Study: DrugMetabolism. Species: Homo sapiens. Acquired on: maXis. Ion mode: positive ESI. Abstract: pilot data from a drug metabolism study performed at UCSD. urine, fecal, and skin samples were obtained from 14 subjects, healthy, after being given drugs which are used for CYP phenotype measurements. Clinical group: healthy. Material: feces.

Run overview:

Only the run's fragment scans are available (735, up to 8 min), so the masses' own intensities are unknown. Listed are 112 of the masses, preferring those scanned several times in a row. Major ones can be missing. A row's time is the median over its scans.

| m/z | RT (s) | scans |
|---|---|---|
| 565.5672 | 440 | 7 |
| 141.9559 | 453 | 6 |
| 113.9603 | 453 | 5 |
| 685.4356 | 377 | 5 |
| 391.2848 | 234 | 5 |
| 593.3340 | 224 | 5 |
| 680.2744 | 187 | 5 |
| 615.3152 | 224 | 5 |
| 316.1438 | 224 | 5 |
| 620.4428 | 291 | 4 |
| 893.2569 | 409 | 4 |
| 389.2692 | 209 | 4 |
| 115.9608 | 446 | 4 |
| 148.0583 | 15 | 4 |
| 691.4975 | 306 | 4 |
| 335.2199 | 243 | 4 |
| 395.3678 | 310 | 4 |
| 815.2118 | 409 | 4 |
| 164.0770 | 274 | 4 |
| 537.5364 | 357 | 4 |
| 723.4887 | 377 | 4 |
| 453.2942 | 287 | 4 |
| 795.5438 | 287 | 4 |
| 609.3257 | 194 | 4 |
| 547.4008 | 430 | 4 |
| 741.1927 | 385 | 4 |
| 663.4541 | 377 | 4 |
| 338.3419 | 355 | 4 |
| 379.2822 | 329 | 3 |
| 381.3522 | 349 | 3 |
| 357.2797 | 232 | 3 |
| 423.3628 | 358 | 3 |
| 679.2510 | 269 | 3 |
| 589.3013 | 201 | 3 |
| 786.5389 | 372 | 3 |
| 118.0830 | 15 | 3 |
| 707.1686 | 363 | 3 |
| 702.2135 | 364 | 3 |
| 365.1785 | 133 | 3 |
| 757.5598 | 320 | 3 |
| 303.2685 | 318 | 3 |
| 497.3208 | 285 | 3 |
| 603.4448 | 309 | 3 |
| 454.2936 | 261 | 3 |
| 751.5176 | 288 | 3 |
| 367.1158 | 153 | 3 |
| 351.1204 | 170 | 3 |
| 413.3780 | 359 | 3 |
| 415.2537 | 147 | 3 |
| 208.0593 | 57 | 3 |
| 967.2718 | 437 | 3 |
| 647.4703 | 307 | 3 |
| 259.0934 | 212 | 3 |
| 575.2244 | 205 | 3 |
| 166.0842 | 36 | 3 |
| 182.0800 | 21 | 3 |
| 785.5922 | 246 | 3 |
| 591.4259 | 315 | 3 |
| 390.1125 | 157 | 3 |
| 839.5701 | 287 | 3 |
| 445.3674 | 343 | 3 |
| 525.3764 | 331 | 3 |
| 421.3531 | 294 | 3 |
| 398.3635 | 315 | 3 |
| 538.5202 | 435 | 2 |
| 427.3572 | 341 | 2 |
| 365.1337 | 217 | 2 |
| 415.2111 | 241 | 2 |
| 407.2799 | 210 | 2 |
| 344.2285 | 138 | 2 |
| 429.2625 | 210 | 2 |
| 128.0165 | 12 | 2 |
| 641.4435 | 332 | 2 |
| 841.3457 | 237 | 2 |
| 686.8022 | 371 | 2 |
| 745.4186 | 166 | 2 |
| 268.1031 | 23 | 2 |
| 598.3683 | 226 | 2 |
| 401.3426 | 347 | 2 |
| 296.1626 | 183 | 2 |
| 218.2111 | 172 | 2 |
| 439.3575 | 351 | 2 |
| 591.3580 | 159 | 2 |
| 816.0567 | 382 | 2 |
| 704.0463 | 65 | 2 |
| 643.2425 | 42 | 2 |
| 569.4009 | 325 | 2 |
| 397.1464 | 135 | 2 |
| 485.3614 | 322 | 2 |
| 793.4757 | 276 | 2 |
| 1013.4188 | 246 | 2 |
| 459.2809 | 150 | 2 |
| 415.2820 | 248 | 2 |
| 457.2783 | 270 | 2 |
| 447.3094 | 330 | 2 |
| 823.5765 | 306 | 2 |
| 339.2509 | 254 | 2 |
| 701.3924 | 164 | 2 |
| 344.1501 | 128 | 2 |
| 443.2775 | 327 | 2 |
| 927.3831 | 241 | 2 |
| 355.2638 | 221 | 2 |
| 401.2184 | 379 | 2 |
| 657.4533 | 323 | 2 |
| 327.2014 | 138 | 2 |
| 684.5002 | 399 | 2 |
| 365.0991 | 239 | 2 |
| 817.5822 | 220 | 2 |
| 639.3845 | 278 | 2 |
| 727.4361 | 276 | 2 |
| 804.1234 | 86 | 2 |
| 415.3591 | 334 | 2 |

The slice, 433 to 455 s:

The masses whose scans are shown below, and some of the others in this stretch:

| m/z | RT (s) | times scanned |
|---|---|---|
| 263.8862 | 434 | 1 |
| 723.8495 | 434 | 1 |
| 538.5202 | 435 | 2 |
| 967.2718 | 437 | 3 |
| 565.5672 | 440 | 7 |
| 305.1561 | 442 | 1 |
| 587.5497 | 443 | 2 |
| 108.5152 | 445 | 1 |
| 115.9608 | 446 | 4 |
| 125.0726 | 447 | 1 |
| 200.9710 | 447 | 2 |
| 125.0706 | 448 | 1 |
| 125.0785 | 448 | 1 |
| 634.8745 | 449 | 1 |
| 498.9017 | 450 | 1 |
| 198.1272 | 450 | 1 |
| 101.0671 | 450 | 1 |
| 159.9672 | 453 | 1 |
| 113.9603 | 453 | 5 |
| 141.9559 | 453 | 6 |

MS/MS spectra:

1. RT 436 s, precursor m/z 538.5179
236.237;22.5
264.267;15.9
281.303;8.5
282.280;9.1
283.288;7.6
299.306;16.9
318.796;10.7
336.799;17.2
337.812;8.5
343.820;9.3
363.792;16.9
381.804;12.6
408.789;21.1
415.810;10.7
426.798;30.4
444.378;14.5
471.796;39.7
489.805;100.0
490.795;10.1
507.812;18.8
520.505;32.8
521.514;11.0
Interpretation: Tentative composition C34H68NO3+. Much of the strong signal is not assigned to this ion.

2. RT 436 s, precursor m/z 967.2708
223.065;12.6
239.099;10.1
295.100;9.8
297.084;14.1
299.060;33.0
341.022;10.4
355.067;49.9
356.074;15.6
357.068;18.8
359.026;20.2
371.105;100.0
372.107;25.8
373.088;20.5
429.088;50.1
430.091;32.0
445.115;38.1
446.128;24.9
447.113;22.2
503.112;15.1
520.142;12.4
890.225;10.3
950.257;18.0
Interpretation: Likely siloxane background ion. This scan alone may not settle the call. Confidence 0.93.

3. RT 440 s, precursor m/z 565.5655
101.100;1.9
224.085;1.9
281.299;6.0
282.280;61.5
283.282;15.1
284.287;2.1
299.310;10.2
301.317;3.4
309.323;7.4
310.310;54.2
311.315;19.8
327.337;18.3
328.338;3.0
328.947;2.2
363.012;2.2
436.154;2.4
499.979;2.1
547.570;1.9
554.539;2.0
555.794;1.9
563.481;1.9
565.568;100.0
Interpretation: Likely N-[2-(hexadecanoylamino)ethyl]octadecanamide, CCCCCCCCCCCCCCCCCC(=O)NCCNC(=O)CCCCCCCCCCCCCCC or a close isomer (C36H72N2O2, [M+H]+). Confidence 0.71.
Fragment ions: 565.568 = precursor; 327.337 = C20H43N2O+; 310.310 = C20H40NO+; 309.323 = C20H41N2+; 301.317 = C18H41N2O+; 282.280 = C18H36NO+

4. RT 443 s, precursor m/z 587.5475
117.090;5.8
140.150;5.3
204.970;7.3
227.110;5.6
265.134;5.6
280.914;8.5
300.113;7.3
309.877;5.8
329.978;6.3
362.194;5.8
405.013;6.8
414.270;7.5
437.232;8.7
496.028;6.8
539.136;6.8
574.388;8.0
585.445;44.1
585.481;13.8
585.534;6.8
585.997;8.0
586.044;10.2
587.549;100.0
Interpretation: Elutes with scan 3, and the two masses fit one molecule, C36H72N2O2, as [M+H]+ there and [M+Na]+ here. The ion is then C36H72N2NaO2+.

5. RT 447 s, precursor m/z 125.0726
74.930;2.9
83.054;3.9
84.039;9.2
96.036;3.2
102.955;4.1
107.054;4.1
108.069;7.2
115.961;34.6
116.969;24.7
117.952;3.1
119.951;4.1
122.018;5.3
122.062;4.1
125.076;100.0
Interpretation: Likely inorganic or metal-containing ion. Confidence 0.80.

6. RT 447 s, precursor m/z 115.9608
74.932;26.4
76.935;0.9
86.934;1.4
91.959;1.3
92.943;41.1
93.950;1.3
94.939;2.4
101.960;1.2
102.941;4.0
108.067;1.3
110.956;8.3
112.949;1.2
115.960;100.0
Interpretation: Likely inorganic or metal-containing ion. Confidence 0.80.

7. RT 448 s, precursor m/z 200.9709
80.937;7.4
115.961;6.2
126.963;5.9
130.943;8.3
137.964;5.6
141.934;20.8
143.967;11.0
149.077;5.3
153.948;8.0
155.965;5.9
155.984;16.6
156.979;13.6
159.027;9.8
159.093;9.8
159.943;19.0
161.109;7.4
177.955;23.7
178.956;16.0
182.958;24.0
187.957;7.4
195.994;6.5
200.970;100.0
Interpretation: Likely inorganic or metal-containing ion. This scan alone may not settle the call. Confidence 0.75.

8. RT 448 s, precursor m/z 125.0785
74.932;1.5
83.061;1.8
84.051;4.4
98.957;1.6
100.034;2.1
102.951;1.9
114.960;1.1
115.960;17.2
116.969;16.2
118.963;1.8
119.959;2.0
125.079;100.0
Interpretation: Likely inorganic or metal-containing ion. Confidence 0.80.

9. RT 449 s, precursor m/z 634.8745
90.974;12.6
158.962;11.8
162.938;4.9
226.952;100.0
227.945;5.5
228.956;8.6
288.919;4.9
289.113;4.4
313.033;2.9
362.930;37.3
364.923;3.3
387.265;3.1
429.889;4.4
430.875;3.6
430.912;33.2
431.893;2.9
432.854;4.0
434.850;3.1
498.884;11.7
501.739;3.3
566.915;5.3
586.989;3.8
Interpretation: Likely salt cluster ion. Confidence 0.80.

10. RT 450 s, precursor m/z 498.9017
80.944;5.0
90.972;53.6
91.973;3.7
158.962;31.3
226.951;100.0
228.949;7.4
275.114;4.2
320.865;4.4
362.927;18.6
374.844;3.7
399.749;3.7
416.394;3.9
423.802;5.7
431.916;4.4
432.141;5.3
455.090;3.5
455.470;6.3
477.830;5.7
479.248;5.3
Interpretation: Likely salt cluster ion. Confidence 0.80.

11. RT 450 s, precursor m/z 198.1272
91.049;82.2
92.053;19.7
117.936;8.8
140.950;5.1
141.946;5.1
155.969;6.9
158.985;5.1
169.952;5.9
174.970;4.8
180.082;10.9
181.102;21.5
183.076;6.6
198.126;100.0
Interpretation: Tentative composition C14H16N+.

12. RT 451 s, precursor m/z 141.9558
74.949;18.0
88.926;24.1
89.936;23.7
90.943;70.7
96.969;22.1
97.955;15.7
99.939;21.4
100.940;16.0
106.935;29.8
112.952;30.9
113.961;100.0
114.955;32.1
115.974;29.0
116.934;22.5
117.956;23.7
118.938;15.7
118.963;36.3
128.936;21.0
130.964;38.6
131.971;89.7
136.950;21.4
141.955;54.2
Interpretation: Likely inorganic or metal-containing ion. Confidence 0.80.

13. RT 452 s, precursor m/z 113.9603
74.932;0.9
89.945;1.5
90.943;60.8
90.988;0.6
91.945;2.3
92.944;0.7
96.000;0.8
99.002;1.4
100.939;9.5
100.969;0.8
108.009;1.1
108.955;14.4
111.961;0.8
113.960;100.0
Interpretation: Likely inorganic or metal-containing ion. Confidence 0.80.

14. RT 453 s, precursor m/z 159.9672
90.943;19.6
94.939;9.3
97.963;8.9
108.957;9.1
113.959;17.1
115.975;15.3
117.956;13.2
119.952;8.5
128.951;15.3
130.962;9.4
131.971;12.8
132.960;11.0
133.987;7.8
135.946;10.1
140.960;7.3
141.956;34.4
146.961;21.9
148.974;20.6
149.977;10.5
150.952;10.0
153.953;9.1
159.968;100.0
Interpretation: Likely inorganic or metal-containing ion. This scan alone may not settle the call. Confidence 0.77.

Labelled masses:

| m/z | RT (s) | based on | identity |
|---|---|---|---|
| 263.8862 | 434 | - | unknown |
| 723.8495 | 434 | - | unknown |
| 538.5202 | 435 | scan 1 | tentatively C34H68NO3+ (the spectrum may be mixed) |
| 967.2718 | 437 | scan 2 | probably a siloxane background ion |
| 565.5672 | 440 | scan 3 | likely N-[2-(hexadecanoylamino)ethyl]octadecanamide or an isomer, C36H72N2O2 [M+H]+, usually a lab contaminant |
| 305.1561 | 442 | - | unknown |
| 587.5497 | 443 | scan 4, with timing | probably [M+Na]+ of the molecule that gives 565.5672 (likely N-[2-(hexadecanoylamino)ethyl]octadecanamide or an isomer), usually a lab contaminant |
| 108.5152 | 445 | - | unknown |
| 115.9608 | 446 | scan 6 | probably an inorganic or metal-containing ion |
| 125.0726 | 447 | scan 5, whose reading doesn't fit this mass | unknown |
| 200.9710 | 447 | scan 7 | probably an inorganic or metal-containing ion |
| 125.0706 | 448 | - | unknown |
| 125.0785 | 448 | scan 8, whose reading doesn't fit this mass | unknown |
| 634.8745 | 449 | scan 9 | probably a salt cluster ion |
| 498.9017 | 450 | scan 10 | probably a salt cluster ion |
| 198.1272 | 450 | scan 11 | tentatively C14H16N+ |
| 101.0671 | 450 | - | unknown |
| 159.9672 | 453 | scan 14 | probably an inorganic or metal-containing ion |
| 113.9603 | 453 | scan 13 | probably an inorganic or metal-containing ion |
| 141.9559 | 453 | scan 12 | probably an inorganic or metal-containing ion |

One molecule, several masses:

- At 440 s, 2 masses probably come from one molecule, likely N-[2-(hexadecanoylamino)ethyl]octadecanamide or an isomer (C36H72N2O2), usually a lab contaminant: 565.5672 [M+H]+ and 587.5497 [M+Na]+.